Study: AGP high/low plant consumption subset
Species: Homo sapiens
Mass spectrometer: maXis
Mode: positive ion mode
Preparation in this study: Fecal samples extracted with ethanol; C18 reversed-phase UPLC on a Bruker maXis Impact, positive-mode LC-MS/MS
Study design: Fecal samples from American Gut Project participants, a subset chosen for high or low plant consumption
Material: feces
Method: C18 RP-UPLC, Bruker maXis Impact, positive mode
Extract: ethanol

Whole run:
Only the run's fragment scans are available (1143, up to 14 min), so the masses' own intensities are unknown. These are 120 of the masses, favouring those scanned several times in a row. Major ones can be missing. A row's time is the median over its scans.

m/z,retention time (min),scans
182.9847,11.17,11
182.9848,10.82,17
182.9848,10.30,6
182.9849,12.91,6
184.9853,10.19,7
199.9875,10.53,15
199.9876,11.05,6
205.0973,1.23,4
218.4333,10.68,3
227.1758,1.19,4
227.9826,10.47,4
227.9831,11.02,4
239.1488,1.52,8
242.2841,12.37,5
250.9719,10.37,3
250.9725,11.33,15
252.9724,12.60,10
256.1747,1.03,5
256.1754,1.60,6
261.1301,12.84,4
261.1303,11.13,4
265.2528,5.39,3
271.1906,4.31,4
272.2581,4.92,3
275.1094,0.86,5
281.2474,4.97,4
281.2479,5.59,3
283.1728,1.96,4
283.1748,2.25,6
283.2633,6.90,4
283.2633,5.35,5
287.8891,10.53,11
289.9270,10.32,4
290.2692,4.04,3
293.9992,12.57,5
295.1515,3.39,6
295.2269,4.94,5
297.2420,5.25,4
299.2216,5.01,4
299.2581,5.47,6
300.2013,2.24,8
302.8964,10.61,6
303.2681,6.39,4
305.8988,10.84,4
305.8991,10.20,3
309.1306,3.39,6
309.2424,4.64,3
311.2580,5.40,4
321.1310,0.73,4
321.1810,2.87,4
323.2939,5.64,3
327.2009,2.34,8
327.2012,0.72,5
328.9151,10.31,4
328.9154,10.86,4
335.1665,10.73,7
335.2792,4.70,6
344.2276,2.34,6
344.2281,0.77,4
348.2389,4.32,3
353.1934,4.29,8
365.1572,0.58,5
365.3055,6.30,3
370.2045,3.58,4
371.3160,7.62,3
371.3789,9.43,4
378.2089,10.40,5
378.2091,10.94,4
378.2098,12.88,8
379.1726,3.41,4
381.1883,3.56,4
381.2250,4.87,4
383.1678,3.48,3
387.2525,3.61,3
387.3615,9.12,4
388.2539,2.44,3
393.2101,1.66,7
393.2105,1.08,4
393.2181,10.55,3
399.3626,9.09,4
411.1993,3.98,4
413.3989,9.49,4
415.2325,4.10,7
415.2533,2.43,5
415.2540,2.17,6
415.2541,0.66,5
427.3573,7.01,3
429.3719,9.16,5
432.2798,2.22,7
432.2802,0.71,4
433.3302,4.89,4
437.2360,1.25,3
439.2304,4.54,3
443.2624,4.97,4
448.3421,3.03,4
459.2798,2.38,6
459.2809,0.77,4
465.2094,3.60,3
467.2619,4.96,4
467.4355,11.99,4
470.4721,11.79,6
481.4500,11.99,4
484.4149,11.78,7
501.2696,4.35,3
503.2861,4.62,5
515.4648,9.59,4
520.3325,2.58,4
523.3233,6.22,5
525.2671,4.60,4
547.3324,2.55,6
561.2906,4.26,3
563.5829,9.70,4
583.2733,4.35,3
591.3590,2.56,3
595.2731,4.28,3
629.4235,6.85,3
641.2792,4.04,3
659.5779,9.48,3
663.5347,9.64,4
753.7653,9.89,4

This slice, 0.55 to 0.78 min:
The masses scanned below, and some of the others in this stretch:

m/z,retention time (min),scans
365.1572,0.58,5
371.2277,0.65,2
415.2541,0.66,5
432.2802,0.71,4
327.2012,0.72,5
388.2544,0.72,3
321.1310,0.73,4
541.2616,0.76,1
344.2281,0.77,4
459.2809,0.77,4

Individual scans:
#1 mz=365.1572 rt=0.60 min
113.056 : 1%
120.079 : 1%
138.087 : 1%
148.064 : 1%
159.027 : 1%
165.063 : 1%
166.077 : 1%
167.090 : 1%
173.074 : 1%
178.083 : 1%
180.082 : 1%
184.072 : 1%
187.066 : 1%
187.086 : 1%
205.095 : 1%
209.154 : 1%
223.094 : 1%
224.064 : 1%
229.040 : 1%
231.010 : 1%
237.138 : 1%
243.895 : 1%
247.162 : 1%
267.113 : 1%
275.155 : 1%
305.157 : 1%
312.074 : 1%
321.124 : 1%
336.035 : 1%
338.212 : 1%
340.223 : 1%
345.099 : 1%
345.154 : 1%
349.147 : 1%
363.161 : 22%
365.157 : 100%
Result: Tentative composition C14H30KO8+. This ion alone may not settle the call.

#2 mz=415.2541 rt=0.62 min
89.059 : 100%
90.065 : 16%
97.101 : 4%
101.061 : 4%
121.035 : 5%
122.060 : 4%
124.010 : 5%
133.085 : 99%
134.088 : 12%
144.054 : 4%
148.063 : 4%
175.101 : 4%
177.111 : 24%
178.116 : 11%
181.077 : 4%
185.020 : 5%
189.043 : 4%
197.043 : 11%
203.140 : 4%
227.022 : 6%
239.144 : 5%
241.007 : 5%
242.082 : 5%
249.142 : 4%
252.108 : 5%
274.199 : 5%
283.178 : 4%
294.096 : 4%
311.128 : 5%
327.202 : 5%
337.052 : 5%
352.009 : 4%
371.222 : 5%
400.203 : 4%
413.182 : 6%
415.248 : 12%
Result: Tentatively Nonaethylene glycol, OCCOCCOCCOCCOCCOCCOCCOCCOCCO (C18H38O10, [M+H]+). This scan alone may not settle the call. (p = 0.59).
Structure candidates for C18H38O10 [M+H]+, most likely first:
- Nonaethylene glycol, OCCOCCOCCOCCOCCOCCOCCOCCOCCO: 59%
- OCCOCCOCCOCC(COCCO)COCCOCCOCCO: 3%
- something else: 38%

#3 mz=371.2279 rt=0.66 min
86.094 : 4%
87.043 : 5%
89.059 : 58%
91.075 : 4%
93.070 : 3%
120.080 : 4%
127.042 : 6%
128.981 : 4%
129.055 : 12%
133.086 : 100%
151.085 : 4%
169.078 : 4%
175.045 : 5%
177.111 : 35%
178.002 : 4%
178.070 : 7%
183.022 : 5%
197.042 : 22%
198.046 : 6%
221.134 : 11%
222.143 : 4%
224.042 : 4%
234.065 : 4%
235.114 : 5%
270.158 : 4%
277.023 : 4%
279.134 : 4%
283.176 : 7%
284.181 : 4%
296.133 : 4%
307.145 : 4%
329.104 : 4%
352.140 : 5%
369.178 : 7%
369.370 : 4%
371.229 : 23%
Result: Tentative composition C16H35O9+. This scan alone may not settle the call. (p = 0.85)

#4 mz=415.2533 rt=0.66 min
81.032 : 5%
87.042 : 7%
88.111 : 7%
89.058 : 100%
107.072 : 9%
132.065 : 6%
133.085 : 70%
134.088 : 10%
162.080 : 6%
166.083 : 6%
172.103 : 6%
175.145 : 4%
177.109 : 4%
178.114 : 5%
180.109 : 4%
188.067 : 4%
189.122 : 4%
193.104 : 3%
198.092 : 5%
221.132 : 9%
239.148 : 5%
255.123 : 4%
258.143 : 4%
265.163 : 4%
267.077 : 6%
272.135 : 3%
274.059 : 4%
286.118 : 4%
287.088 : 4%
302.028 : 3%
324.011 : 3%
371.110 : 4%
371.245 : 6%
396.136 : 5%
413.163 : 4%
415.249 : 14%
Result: Tentatively Nonaethylene glycol, OCCOCCOCCOCCOCCOCCOCCOCCOCCO (C18H38O10, [M+H]+). This scan alone may not settle the call. (p = 0.59).
Structure candidates for C18H38O10 [M+H]+, most likely first:
- Nonaethylene glycol, OCCOCCOCCOCCOCCOCCOCCOCCOCCO: 59%
- OCCOCCOCCOCC(COCCO)COCCOCCOCCO: 3%
- something else: 38%

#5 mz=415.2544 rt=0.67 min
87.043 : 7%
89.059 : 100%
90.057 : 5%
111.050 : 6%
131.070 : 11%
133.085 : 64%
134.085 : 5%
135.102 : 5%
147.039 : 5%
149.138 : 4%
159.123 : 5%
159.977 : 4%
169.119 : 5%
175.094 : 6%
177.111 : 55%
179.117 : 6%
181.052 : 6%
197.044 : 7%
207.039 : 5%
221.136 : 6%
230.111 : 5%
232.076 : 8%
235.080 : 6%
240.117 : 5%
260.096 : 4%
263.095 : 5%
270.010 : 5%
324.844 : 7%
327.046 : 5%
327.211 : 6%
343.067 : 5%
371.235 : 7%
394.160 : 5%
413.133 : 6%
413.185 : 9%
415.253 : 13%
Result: Likely Nonaethylene glycol, OCCOCCOCCOCCOCCOCCOCCOCCOCCO (C18H38O10, [M+H]+). (p = 0.79).
Structure candidates for C18H38O10 [M+H]+, most likely first:
- Nonaethylene glycol, OCCOCCOCCOCCOCCOCCOCCOCCOCCO: 79%
- OCCOCCOCCOCC(COCCO)COCCOCCOCCO: 4%
- something else: 17%

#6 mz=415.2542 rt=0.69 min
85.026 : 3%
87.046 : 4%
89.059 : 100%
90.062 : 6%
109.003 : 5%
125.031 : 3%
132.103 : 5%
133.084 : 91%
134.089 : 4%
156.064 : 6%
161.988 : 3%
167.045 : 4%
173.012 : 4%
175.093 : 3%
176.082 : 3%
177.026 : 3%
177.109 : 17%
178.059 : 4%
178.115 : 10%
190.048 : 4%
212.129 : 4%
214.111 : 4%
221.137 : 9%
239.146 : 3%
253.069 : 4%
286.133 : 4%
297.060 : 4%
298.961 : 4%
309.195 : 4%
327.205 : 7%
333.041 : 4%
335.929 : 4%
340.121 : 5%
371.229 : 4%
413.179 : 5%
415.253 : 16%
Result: Likely Nonaethylene glycol, OCCOCCOCCOCCOCCOCCOCCOCCOCCO (C18H38O10, [M+H]+). (p = 0.90). Likely class: Organooxygen compounds. This scan alone may not settle the call.
Structure candidates for C18H38O10 [M+H]+, most likely first:
- Nonaethylene glycol, OCCOCCOCCOCCOCCOCCOCCOCCOCCO: 90%
- something else: 10%

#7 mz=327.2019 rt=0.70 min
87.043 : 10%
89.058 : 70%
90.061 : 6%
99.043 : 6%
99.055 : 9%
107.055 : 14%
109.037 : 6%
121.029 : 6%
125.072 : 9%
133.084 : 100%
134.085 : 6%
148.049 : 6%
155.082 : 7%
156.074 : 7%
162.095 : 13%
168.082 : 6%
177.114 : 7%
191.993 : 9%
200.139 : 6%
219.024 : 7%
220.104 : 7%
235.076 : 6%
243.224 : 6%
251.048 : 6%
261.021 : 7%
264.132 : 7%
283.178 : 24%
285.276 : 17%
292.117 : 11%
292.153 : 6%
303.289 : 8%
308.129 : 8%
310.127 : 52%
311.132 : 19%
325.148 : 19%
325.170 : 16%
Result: Tentative composition C14H31O8+. This scan alone may not settle the call. Some main peaks are unassigned, so the spectrum may be mixed.

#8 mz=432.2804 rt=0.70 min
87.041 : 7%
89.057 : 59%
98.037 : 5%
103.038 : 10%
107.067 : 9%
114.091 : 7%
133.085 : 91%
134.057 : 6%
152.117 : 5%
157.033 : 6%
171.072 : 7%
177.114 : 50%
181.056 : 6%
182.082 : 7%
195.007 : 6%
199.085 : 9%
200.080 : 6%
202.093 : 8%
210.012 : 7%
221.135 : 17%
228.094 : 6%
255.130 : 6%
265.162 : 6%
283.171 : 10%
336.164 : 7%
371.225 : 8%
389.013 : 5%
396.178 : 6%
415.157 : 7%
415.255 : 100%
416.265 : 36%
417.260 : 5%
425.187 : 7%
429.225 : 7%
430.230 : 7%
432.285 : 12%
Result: Appears at about the same time as scan 5, and together they fit one molecule, C18H38O10, as [M+H]+ there and [M+NH4]+ here. That would make the ion C18H42NO10+.

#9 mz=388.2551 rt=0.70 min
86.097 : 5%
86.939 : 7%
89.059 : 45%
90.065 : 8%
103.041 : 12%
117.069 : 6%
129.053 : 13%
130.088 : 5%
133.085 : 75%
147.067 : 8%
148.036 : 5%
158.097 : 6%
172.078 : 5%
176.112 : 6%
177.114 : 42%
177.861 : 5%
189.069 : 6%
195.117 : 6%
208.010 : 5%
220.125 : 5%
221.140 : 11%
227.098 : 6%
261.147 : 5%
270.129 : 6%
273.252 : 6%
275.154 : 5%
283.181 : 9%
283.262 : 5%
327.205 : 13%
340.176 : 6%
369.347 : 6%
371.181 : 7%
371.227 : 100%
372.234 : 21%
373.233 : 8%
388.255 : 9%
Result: Neutral losses: NH3 to 371.227. Tentative composition C16H38NO9+. This scan alone may not settle the call. (p = 0.69)

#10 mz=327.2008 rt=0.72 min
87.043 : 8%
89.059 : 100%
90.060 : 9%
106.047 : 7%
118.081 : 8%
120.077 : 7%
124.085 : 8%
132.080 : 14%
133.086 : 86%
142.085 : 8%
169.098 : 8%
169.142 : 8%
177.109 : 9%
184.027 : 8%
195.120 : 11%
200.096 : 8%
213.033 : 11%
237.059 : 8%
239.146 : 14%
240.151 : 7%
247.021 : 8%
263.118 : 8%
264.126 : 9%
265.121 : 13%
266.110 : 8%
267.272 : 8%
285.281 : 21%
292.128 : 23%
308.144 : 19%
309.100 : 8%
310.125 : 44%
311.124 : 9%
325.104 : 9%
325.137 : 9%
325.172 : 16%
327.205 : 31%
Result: Fragment formulas: 133.086 C6H13O3+, 89.059 C4H9O2+, 87.043 C4H7O2+. heptaethylene glycol, OCCOCCOCCOCCOCCOCCOCCO; C14H30O8, [M+H]+. No standard was run.

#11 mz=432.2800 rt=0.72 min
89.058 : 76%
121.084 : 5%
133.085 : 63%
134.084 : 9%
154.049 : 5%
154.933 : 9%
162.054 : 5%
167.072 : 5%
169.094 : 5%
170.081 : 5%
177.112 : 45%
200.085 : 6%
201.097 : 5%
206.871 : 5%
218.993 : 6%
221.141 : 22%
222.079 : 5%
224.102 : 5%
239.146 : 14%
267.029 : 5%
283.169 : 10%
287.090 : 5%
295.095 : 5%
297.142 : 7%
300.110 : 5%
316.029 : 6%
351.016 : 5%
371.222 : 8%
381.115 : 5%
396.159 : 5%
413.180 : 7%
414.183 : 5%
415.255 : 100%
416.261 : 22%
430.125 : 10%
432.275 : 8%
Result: Appears at about the same time as scan 5, and together they fit one molecule, C18H38O10, as [M+H]+ there and [M+NH4]+ here. The ion is then C18H42NO10+.

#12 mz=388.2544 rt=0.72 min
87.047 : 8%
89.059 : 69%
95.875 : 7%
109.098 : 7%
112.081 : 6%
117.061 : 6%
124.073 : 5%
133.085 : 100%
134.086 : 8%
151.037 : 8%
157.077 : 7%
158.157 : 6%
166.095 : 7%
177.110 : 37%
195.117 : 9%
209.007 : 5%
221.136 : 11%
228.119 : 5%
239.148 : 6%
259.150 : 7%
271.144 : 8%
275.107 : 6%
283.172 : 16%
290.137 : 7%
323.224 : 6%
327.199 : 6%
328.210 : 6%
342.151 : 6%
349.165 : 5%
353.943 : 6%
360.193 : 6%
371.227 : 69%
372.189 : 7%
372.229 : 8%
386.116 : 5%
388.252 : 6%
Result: Neutral losses: NH3 to 371.227. Likely Octaethylene glycol, OCCOCCOCCOCCOCCOCCOCCOCCO (C16H34O9, [M+NH4]+). This scan alone may not settle the call. (p = 0.79).
Structure candidates for C16H34O9 [M+NH4]+, most likely first:
- Octaethylene glycol, OCCOCCOCCOCCOCCOCCOCCOCCO: 79%
- something else: 21%

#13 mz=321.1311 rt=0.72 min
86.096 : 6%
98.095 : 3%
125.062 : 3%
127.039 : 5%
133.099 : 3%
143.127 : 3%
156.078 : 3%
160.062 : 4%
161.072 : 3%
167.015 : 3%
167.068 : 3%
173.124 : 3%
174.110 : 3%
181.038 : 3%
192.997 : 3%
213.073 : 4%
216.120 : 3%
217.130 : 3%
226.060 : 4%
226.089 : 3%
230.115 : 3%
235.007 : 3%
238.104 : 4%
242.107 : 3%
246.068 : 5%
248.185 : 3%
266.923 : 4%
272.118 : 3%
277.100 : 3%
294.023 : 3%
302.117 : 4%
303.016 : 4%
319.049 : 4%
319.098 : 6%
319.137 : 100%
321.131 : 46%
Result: Low-mass fragments fit 127.039 C6H7O3+, 86.096 C5H12N+. No confident formula. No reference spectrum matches.

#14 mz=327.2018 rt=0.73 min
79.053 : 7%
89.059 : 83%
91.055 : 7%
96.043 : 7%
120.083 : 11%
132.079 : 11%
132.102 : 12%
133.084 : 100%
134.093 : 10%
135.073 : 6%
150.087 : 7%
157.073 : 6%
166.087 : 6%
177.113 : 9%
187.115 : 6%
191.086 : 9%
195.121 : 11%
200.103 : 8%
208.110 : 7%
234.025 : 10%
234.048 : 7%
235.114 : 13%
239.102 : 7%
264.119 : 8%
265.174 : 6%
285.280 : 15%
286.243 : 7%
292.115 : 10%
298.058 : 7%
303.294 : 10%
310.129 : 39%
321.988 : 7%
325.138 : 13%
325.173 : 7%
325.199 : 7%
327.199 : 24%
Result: Low-mass fragments fit 132.102 C6H14NO2+, 89.059 C4H9O2+. No confident formula. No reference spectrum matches.

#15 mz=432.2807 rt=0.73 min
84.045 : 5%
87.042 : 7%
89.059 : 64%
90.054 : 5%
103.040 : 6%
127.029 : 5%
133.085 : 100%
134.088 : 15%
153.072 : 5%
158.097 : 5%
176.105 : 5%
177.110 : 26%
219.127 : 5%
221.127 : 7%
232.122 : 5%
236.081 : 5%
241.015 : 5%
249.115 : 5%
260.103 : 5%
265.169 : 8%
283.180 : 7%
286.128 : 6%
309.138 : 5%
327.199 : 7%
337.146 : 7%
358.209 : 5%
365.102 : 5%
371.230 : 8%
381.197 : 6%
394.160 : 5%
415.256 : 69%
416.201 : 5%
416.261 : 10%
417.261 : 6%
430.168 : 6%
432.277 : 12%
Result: Appears at about the same time as scan 5, and together they fit one molecule, C18H38O10, as [M+H]+ there and [M+NH4]+ here. That would make the ion C18H42NO10+.

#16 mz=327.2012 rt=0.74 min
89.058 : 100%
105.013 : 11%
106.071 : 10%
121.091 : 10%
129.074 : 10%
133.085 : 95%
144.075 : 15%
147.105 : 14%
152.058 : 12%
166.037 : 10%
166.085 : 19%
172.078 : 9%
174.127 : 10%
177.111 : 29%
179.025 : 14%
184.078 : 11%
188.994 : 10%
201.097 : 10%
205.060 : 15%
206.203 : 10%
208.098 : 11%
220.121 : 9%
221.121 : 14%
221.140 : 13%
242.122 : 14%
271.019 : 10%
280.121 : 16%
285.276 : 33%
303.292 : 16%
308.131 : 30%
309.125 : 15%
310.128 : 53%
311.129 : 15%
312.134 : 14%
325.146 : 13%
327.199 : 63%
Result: Peaks explained: 177.111 C8H17O4+, 133.085 C6H13O3+, 89.058 C4H9O2+. Tentatively heptaethylene glycol, OCCOCCOCCOCCOCCOCCOCCO (C14H30O8, [M+H]+).

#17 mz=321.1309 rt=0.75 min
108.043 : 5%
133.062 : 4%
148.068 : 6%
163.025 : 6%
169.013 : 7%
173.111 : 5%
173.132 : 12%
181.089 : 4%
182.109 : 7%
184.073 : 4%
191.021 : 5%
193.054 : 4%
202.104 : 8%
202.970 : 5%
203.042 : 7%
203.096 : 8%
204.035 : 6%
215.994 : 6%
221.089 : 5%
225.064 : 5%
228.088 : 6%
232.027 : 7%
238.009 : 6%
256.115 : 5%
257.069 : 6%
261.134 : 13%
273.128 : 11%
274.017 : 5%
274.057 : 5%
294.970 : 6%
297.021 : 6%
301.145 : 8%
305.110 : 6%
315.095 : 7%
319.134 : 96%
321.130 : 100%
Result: Neutral losses: CH4S to 273.128. Low-mass fragments fit 173.132 C13H17+. No confident formula. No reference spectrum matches.

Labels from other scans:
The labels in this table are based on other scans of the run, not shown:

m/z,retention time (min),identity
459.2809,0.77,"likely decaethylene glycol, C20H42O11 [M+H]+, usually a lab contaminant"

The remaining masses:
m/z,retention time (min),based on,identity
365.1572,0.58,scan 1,tentatively C14H30KO8+
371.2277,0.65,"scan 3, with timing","probably [M+H]+ of the molecule that gives 388.2544 (likely Octaethylene glycol), usually a lab contaminant"
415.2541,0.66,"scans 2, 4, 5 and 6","likely Nonaethylene glycol, C18H38O10 [M+H]+, usually a lab contaminant"
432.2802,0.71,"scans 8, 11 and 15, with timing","probably [M+NH4]+ of the molecule that gives 415.2541 (likely Nonaethylene glycol), usually a lab contaminant"
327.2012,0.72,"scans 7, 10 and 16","likely heptaethylene glycol, C14H30O8 [M+H]+, usually a lab contaminant"
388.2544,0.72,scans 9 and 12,"likely Octaethylene glycol, C16H34O9 [M+NH4]+, usually a lab contaminant"
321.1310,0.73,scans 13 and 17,unlabelled
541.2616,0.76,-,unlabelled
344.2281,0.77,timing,"probably [M+NH4]+ of the molecule that gives 327.2012 (likely heptaethylene glycol), usually a lab contaminant"

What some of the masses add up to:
- At 0.66 min, 2 masses probably come from one molecule, likely Nonaethylene glycol (C18H38O10), usually a lab contaminant: 415.2541 [M+H]+ and 432.2802 [M+NH4]+.
- At 0.72 min, 2 masses probably come from one molecule, likely heptaethylene glycol (C14H30O8), usually a lab contaminant: 327.2012 [M+H]+ and 344.2281 [M+NH4]+.
- At 0.72 min, 2 masses probably come from one molecule, likely Octaethylene glycol (C16H34O9), usually a lab contaminant: 388.2544 [M+NH4]+ and 371.2277 [M+H]+.